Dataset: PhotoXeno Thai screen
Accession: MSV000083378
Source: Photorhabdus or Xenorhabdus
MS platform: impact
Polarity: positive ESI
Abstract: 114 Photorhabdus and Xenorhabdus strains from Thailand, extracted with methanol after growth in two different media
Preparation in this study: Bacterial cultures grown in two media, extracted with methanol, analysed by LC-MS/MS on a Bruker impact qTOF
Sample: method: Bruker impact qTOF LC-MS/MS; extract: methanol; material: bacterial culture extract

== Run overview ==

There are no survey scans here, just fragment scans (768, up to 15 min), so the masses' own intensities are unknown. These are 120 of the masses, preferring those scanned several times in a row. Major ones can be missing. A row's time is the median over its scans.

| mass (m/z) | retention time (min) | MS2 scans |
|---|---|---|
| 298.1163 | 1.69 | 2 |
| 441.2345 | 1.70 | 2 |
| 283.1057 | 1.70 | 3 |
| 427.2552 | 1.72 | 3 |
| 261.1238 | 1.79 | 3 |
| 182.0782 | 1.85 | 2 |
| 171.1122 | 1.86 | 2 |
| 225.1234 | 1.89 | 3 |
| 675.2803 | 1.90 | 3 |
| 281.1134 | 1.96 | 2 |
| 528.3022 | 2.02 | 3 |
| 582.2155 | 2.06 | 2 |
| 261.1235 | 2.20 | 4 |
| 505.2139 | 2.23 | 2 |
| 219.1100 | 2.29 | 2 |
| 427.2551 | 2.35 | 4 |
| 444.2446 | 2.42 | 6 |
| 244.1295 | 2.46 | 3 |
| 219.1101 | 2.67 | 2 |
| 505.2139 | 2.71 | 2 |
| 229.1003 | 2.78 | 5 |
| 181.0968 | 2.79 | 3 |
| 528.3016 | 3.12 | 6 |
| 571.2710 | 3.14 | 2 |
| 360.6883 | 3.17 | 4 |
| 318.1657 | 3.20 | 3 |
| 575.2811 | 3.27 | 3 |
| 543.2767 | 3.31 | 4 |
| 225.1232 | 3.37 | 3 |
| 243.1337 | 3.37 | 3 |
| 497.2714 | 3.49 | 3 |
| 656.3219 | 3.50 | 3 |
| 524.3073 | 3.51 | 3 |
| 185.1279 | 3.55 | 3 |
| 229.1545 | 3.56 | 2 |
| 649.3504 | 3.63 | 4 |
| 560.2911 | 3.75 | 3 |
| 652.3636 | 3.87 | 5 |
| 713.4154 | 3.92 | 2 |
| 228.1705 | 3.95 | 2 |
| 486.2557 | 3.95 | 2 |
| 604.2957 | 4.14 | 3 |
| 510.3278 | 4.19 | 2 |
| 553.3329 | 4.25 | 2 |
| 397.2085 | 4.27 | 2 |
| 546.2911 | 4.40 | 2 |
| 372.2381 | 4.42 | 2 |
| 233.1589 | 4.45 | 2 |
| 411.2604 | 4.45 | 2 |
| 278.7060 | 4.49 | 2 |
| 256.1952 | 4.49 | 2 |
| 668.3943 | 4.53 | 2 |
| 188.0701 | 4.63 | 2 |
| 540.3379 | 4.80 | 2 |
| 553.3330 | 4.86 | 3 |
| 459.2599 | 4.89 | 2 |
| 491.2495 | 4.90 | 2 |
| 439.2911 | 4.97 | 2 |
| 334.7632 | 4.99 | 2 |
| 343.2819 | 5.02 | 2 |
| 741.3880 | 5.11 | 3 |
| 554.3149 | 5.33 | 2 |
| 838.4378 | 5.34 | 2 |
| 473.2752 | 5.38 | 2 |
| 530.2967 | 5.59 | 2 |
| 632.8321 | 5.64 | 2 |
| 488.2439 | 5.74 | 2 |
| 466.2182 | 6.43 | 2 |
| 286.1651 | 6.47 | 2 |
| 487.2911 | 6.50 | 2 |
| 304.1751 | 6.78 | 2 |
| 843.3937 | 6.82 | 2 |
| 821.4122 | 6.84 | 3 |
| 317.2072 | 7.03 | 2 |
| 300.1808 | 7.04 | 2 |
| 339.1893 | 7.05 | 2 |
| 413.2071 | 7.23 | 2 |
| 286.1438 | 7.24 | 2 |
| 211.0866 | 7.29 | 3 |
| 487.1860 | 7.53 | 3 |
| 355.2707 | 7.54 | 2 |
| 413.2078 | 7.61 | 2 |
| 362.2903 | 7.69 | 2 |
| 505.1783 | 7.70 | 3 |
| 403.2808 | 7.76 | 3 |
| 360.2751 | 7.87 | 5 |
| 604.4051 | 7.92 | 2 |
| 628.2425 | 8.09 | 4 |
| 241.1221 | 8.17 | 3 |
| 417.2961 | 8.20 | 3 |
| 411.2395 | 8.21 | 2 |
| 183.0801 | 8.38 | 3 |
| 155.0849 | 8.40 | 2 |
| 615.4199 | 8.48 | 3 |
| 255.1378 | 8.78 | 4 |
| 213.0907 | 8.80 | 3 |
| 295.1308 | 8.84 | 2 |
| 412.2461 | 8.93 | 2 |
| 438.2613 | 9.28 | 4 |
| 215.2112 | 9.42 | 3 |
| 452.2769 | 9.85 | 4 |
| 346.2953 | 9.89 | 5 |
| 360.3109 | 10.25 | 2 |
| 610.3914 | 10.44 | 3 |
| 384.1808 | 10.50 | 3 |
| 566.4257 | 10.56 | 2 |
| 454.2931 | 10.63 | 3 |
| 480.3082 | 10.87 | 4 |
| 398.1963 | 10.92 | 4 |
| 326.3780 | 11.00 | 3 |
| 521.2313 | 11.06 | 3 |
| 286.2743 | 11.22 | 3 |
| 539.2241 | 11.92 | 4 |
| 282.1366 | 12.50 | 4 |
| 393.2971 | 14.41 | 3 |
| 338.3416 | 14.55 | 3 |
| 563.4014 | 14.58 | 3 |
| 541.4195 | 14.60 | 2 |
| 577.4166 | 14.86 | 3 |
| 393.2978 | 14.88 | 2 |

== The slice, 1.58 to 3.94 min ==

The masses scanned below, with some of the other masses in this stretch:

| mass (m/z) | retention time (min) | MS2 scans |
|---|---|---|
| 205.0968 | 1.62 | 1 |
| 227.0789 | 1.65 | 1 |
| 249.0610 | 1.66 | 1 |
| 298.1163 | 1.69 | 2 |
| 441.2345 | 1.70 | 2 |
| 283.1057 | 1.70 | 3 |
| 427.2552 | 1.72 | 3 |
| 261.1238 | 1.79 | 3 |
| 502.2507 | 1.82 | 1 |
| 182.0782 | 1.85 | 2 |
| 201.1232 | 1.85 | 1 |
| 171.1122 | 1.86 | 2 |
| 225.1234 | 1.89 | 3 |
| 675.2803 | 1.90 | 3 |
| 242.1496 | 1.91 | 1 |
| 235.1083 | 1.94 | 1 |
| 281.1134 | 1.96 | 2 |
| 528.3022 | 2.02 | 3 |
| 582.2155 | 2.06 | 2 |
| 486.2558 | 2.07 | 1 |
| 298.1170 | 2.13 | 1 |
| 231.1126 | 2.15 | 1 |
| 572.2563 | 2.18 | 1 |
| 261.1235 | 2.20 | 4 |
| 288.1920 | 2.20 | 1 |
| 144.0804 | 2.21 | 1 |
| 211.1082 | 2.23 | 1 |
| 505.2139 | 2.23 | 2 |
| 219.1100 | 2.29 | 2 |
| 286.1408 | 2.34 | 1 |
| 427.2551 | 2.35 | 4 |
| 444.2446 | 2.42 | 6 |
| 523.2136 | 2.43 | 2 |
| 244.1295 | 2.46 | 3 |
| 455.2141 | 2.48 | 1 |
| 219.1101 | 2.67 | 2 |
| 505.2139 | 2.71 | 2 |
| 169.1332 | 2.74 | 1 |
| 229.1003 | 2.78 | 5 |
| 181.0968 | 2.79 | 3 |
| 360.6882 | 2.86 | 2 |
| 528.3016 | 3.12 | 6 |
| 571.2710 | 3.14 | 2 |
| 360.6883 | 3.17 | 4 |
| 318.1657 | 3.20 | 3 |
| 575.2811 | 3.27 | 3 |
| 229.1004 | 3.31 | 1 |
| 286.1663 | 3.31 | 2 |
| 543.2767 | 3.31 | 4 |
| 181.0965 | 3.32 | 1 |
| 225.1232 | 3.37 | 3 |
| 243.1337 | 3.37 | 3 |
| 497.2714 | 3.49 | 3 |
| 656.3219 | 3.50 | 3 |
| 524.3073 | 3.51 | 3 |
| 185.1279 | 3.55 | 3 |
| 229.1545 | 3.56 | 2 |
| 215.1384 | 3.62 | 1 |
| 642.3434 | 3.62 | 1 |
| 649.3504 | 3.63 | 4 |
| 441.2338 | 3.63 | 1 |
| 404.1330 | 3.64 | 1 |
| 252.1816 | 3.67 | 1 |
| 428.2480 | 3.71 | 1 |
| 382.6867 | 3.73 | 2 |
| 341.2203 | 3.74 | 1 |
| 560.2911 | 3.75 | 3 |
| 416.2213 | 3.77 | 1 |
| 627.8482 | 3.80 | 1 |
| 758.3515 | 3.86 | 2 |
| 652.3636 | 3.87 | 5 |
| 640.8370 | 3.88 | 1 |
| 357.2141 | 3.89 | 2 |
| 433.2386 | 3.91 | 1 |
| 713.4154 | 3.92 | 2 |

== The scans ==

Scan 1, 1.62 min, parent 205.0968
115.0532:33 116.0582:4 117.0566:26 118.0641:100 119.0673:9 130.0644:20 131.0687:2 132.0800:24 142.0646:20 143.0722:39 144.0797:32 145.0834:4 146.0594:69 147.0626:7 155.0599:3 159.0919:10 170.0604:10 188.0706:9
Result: Tryptophan, C11H12N2O2, [M+H]+, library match (level 2). SMILES NC(Cc1c[nH]c2ccccc12)C(=O)O. Compound class: Organoheterocyclic compounds > Indoles and derivatives.
Peak formulas, by exact mass: 115.0532 C9H7+ loss of C2H6N2O2; 118.0641 C8H8N+ loss of C3H5NO2; 130.0644 C9H8N+ indolylmethyl (quinolinium); 132.0800 C9H10N+ loss of C2H3NO2; 142.0646 C10H8N+ loss of CH5NO2; 144.0797 C10H10N+ loss of CH3NO2; 146.0594 C9H8NO+ loss of C2H5NO; 159.0919 C10H11N2+ tryptophan immonium; 170.0604 C11H8NO+ loss of H2O + NH3; 188.0706 C11H10NO2+ loss of NH3

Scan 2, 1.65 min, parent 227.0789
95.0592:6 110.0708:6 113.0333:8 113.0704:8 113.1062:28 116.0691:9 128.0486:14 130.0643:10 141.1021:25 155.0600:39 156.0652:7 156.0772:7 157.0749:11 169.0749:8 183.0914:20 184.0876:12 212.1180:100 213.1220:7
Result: Appears at about the same time as scan 1, and the two masses fit one molecule, C11H12N2O2, as [M+H]+ there and [M+Na]+ here. That would make the ion C11H12N2NaO2+.

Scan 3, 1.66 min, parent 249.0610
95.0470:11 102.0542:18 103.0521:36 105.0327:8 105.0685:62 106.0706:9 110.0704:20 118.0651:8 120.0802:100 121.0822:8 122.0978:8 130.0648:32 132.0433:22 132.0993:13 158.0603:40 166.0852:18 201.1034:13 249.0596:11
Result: Elutes with scan 1, and the two masses fit one molecule, C11H12N2O2, as [M+H]+ there and [M+2Na-H]+ here. Without that clue: By mass alone: 130.0648 C9H8N+, 102.0542 C4H8NO2+.

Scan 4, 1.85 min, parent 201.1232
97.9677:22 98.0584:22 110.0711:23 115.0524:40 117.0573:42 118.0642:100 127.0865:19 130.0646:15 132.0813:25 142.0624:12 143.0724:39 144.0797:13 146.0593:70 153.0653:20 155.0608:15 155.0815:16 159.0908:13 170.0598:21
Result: Neutral losses: C2H6O to 155.0815. Formula candidates: C9H17N2O3+ 0.13.

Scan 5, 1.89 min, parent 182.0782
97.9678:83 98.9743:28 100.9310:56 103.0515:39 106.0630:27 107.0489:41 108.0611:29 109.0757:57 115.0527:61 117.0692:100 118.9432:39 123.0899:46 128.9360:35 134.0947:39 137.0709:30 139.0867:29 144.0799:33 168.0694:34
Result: No annotation.

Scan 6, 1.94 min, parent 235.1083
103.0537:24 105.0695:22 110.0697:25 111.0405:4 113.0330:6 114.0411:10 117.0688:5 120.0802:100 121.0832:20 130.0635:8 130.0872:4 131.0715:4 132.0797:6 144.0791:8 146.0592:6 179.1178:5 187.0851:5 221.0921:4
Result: Best ion formula, uncertain: C12H15N2O3+. (p = 0.57).
Peak formulas, by exact mass: 103.0537 C8H7+ loss of C4H8N2O3; 105.0695 C8H9+ loss of C4H6N2O3; 113.0330 C4H5N2O2+ loss of C8H10O; 117.0688 C9H9+ loss of C3H6N2O3; 130.0635 C9H8N+ loss of C3H7NO3; 132.0797 C9H10N+ loss of C3H5NO3; 144.0791 C10H10N+ loss of C2H5NO3; 146.0592 C9H8NO+ loss of C3H7NO2; 179.1178 C10H15N2O+ loss of C2O2; 187.0851 C11H11N2O+ loss of CH4O2; 221.0921 C11H13N2O3+ loss of CH2

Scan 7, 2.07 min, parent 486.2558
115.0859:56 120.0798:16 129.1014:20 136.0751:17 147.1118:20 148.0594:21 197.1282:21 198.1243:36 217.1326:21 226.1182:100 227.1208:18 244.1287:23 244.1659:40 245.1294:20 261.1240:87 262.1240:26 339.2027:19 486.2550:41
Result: Likely formula C21H35N5O8 ([M+H]+, ion C21H36N5O8+). (p = 0.91). Likely class: Polypeptides. A better scan would help confirm this.
Peak formulas, by exact mass: 115.0859 C5H11N2O+; 129.1014 C6H13N2O+; 136.0751 C8H10NO+; 147.1118 C6H15N2O2+; 197.1282 C10H17N2O2+; 217.1326 C13H17N2O+; 226.1182 C10H16N3O3+; 244.1287 C10H18N3O4+; 486.2550 C21H36N5O8+ precursor

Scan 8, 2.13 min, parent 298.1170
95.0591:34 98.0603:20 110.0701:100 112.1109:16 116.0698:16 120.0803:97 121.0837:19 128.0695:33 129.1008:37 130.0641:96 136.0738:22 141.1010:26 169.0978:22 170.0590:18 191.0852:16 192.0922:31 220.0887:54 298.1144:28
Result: Formula candidates: C16H16N3O3+ 0.76. Top candidate: [M+H]+ of C16H15N3O3. Under C16H16N3O3+: assigned product ions: 191.0852 C15H11+, 170.0590 C11H8NO+, 136.0738 C8H10NO+, 130.0641 C9H8N+, 128.0695 C6H10NO2+, 116.0698 C5H10NO2+, 110.0701 C5H8N3+, 98.0603 C5H8NO+, 95.0591 C5H7N2+.

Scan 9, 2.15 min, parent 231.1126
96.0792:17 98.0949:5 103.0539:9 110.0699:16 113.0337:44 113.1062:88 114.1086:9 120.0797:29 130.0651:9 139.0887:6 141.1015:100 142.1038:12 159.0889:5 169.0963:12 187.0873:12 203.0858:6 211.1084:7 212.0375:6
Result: Formula candidates: C13H15N2O2+ 0.73. Under C13H15N2O2+: assigned product ions: 187.0873 C11H11N2O+, 159.0889 C10H11N2+, 130.0651 C9H8N+, 113.0337 C4H5N2O2+, 103.0539 C8H7+, 96.0792 C6H10N+.

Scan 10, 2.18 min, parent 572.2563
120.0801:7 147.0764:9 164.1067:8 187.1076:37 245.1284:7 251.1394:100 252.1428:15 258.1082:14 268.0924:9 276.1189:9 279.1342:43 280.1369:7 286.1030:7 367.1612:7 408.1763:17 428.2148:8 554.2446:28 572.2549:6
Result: Neutral losses: H2O to 554.2446. Formula candidates: C25H44NNaO10P+ 0.32; C29H38N3O9+ 0.11.

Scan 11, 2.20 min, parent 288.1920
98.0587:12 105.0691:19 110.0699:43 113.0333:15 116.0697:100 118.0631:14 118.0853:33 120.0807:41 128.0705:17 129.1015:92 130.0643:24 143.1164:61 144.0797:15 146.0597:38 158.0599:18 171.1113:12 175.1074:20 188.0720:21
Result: By mass alone: 118.0853 C5H12NO2+, 116.0697 C5H10NO2+.

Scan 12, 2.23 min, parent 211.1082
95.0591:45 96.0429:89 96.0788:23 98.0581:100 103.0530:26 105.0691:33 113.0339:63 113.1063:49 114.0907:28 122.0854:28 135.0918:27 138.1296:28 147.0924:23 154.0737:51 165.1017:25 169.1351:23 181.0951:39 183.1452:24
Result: Best ion formula, uncertain: C10H15N2O3+. A better scan would help confirm this. (p = 0.58).
Peak formulas, by exact mass: 95.0591 C5H7N2+ loss of C5H8O3; 96.0429 C5H6NO+ loss of C5H9NO2; 96.0788 C6H10N+ loss of C4H5NO3; 98.0581 C5H8NO+ loss of C5H7NO2; 103.0530 C8H7+ loss of C2H8N2O3; 105.0691 C8H9+ loss of C2H6N2O3; 113.0339 C4H5N2O2+ loss of C6H10O; 113.1063 C6H13N2+ loss of C4H2O3; 114.0907 C6H12NO+ loss of C4H3NO2; 135.0918 C8H11N2+ loss of C2H4O3; 147.0924 C9H11N2+ loss of CH2O2 + H2O; 165.1017 C9H13N2O+ loss of CH2O2; 181.0951 C9H13N2O2+ loss of CH2O

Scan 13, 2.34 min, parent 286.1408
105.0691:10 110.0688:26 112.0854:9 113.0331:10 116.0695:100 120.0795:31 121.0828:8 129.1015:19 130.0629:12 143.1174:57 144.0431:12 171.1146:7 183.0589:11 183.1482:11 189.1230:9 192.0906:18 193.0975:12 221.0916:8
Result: By mass alone: 116.0695 C5H10NO2+.

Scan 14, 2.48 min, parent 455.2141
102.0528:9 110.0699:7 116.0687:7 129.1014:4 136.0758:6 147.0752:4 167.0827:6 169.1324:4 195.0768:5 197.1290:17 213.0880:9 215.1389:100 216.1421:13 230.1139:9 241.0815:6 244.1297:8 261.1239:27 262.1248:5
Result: Likely formula C20H30N4O8 ([M+H]+, ion C20H31N4O8+). (p = 0.85).
Peak formulas, by exact mass: 110.0699 C5H8N3+; 129.1014 C6H13N2O+; 136.0758 C8H10NO+; 167.0827 C13H11+; 169.1324 C9H17N2O+; 195.0768 C9H11N2O3+; 215.1389 C10H19N2O3+; 241.0815 C10H13N2O5+
Ranked candidates for C20H30N4O8 [M+H]+: CC(C)C(NC(=O)C1CCCN1C(=O)C(CCC(=O)O)NC(=O)C1CCC(=O)N1)C(=O)O (in silico) 0.13; something else 0.87

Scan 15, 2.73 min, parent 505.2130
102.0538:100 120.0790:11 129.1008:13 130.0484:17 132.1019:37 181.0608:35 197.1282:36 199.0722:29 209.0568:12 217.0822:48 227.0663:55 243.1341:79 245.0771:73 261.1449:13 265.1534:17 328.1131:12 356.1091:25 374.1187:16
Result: Best ion formula, uncertain: C20H33N4O11+. (p = 0.67).
Peak formulas, by exact mass: 102.0538 C4H8NO2+; 129.1008 C6H13N2O+; 130.0484 C5H8NO3+; 132.1019 C6H14NO2+; 181.0608 C8H9N2O3+; 197.1282 C10H17N2O2+; 265.1534 C14H21N2O3+

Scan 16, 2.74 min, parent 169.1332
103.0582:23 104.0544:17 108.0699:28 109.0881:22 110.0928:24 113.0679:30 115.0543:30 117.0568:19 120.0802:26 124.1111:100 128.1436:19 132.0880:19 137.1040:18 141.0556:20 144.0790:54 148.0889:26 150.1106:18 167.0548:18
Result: Best ion formula, uncertain: C9H17N2O+. The call may need more than this one scan. Much of the strong signal is not assigned to this ion.

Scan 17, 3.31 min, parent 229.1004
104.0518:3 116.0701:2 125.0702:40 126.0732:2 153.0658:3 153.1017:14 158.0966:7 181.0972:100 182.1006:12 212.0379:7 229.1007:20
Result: [M+H]+ of C10H16N2O2S; a weak lead is cyclo(methionylpropyl), CSCCC1NC(=O)C2CCCN2C1=O or something close to it. (p = 0.59).
Peak formulas, by exact mass: 125.0702 C6H9N2O+ loss of C4H8OS; 153.1017 C8H13N2O+ loss of C2H4OS; 181.0972 C9H13N2O2+ loss of CH4S; 229.1007 C10H17N2O2S+ precursor

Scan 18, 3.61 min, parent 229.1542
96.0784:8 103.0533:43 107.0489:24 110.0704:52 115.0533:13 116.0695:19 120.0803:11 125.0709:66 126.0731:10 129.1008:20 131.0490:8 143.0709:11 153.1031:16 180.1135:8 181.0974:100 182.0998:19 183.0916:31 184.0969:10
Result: Best ion formula, uncertain: C11H21N2O3+. A better scan would help confirm this. (p = 0.74).
Peak formulas, by exact mass: 96.0784 C6H10N+ loss of C5H11NO3; 103.0533 C8H7+; 107.0489 C7H7O+; 115.0533 C9H7+; 116.0695 C5H10NO2+ loss of C6H11NO; 125.0709 C6H9N2O+ loss of C5H12O2; 129.1008 C6H13N2O+ loss of C5H8O2; 143.0709 C7H11O3+ loss of C4H10N2; 153.1031 C8H13N2O+ loss of C3H8O2; 181.0974 C9H13N2O2+

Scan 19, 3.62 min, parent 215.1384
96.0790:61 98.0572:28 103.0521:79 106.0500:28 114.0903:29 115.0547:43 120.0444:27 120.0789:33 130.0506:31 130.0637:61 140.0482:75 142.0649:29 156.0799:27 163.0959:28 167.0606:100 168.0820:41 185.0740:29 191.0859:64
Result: Best ion formula, uncertain: C10H19N2O3+. Possibly formed in the source.

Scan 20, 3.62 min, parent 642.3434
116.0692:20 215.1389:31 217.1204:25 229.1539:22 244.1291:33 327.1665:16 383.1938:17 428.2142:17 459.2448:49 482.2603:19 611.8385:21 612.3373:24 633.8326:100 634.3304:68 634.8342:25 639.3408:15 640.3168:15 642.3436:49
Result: Neutral losses: CH2O to 612.3373. By mass alone: 116.0692 C5H10NO2+.

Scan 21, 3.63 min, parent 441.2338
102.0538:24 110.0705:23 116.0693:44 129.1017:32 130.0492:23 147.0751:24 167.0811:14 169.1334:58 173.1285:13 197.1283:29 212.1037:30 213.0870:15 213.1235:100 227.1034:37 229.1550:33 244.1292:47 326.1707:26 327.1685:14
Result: Likely formula C20H32N4O7 ([M+H]+, ion C20H33N4O7+). A better scan would help confirm this. (p = 0.91).
Peak formulas, by exact mass: 102.0538 C4H8NO2+; 110.0705 C5H8N3+; 116.0693 C5H10NO2+; 129.1017 C6H13N2O+; 130.0492 C5H8NO3+; 147.0751 C5H11N2O3+; 167.0811 C8H11N2O2+; 169.1334 C9H17N2O+; 173.1285 C8H17N2O2+; 197.1283 C10H17N2O2+; 213.0870 C9H13N2O4+; 213.1235 C10H17N2O3+; 326.1707 C15H24N3O5+ loss of C5H9NO2; 327.1685 C19H23N2O3+

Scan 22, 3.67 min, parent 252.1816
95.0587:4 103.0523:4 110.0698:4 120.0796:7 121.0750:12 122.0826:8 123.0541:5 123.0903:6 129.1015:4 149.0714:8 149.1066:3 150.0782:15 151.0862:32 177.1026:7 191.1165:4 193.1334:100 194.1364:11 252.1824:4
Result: No annotation.

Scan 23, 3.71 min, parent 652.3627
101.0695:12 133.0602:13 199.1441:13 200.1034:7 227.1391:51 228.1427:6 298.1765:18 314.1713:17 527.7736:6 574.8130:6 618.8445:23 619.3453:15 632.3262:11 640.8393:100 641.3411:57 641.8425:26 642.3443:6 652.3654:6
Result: Best ion formula, uncertain: C30H50N7O9+. Much of the strong signal is not assigned to this ion.

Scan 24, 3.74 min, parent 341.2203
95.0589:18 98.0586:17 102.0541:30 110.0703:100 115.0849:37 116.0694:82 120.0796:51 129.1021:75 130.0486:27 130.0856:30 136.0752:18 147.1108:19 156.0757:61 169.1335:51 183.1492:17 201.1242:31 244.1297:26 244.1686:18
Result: Best ion formula, uncertain: C16H29N4O4+. (p = 0.56).
Peak formulas, by exact mass: 95.0589 C5H7N2+; 98.0586 C5H8NO+; 102.0541 C4H8NO2+; 110.0703 C5H8N3+; 115.0849 C5H11N2O+; 116.0694 C5H10NO2+; 129.1021 C6H13N2O+; 130.0486 C5H8NO3+; 130.0856 C6H12NO2+; 136.0752 C8H10NO+; 147.1108 C6H15N2O2+ loss of C10H14N2O2; 156.0757 C6H10N3O2+ loss of C10H19NO2; 169.1335 C9H17N2O+ loss of C7H12N2O3; 183.1492 C10H19N2O+ loss of C6H10N2O3
Ranked candidates for C16H28N4O4 [M+H]+: Pro-Lys-Pro, NCCCCC(NC(=O)C1CCCN1)C(=O)N1CCCC1C(=O)O 0.19; prolylprolyllysine, NCCCCC(NC(=O)C1CCCN1C(=O)C1CCCN1)C(=O)O 0.04; something else 0.77

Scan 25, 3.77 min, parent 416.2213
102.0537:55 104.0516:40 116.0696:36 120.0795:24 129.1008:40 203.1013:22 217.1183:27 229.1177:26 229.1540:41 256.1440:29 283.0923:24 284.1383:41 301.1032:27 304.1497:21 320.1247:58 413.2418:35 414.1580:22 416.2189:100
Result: By mass alone: 116.0696 C5H10NO2+, 102.0537 C4H8NO2+.

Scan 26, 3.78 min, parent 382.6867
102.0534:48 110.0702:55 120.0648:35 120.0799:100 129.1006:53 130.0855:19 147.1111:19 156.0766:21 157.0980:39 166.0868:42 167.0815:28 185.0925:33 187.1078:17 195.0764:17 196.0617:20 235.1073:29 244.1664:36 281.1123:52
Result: By mass alone: 102.0534 C4H8NO2+.

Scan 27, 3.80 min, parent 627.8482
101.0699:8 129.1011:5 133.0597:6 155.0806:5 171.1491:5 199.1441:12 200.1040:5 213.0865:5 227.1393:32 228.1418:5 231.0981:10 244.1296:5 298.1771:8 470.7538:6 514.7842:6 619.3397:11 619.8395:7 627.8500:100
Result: By mass alone: 101.0699 C4H9N2O+.

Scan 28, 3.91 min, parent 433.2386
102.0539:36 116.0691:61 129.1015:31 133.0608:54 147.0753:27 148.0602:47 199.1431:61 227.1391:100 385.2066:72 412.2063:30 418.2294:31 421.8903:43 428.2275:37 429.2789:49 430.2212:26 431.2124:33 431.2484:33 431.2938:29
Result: By mass alone: 116.0691 C5H10NO2+, 102.0539 C4H8NO2+.

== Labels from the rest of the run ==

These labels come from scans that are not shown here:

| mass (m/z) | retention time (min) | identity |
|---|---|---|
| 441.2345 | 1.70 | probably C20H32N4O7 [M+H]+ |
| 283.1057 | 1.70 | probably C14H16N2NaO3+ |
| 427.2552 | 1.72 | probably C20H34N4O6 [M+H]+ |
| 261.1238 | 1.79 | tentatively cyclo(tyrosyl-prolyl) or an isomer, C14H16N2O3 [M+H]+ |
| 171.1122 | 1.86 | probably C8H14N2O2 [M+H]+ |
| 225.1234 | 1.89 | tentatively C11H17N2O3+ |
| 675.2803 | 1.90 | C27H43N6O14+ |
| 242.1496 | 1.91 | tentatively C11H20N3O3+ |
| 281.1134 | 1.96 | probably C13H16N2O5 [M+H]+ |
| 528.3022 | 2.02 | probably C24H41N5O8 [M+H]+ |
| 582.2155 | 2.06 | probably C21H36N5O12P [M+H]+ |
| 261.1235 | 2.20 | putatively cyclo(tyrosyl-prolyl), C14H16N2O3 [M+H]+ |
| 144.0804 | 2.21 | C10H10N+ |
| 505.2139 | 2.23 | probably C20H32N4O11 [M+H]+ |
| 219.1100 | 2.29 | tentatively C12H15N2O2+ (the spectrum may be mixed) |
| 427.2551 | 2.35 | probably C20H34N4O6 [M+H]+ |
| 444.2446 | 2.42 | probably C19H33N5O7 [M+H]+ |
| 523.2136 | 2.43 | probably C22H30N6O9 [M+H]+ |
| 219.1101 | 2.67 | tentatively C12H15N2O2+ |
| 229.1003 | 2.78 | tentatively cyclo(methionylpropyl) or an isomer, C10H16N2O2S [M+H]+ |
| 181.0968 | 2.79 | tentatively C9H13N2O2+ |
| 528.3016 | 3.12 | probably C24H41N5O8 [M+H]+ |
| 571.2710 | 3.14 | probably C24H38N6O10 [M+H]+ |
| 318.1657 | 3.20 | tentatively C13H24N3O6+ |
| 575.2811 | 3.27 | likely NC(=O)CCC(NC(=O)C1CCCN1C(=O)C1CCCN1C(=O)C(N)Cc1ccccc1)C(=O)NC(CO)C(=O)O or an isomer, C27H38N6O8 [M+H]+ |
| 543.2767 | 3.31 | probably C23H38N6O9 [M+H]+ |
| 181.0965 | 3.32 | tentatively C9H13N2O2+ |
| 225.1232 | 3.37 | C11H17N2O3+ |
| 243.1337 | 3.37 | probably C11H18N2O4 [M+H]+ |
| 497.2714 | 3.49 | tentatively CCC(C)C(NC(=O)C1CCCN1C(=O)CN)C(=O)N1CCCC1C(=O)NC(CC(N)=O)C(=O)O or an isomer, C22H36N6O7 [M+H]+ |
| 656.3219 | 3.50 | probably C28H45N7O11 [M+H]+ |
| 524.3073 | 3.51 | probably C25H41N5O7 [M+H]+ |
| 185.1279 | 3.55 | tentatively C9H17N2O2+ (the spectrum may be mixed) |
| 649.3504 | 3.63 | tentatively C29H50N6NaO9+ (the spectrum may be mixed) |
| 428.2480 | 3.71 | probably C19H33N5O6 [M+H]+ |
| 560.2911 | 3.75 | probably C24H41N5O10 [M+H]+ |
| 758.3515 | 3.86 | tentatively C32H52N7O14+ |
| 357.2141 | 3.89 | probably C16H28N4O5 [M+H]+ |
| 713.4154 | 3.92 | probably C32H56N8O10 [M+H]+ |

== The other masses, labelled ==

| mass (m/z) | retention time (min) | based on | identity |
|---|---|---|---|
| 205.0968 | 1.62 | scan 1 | putatively Tryptophan, C11H12N2O2 [M+H]+ |
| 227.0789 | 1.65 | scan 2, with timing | probably [M+Na]+ of the molecule that gives 205.0968 (putatively Tryptophan) |
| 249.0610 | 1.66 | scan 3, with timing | probably [M+2Na-H]+ of the molecule that gives 205.0968 (putatively Tryptophan) |
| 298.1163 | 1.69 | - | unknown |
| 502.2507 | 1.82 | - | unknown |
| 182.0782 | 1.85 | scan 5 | unknown |
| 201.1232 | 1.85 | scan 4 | unknown |
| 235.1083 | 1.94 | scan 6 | tentatively C12H15N2O3+ |
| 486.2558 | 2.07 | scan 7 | probably C21H35N5O8 [M+H]+ |
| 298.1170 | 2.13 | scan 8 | unknown |
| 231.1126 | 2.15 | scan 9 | unknown |
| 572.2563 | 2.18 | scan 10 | unknown |
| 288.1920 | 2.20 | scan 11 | unknown |
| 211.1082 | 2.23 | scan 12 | tentatively C10H15N2O3+ |
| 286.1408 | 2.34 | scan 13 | unknown |
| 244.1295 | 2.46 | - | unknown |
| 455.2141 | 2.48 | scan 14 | probably C20H30N4O8 [M+H]+ |
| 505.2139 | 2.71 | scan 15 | tentatively C20H33N4O11+ |
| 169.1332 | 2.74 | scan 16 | tentatively C9H17N2O+ (the spectrum may be mixed) |
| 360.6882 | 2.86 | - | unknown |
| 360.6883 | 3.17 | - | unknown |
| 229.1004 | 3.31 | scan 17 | tentatively cyclo(methionylpropyl) or an isomer, C10H16N2O2S [M+H]+ |
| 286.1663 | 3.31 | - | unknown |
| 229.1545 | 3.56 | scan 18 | tentatively C11H21N2O3+ |
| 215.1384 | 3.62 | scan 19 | tentatively C10H19N2O3+ |
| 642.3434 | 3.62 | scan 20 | unknown |
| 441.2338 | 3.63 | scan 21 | probably C20H32N4O7 [M+H]+ |
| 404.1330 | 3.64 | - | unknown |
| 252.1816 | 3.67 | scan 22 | unknown |
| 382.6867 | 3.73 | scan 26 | unknown |
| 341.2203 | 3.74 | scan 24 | tentatively C16H29N4O4+ |
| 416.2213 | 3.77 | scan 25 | unknown |
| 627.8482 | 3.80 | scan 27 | unknown |
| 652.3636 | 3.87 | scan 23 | tentatively C30H50N7O9+ (the spectrum may be mixed) |
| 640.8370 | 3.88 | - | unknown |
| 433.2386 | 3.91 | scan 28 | unknown |

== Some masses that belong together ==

- At 1.62 min, 3 masses probably come from one molecule, putatively Tryptophan (C11H12N2O2): 205.0968 [M+H]+, 227.0789 [M+Na]+ and 249.0610 [M+2Na-H]+.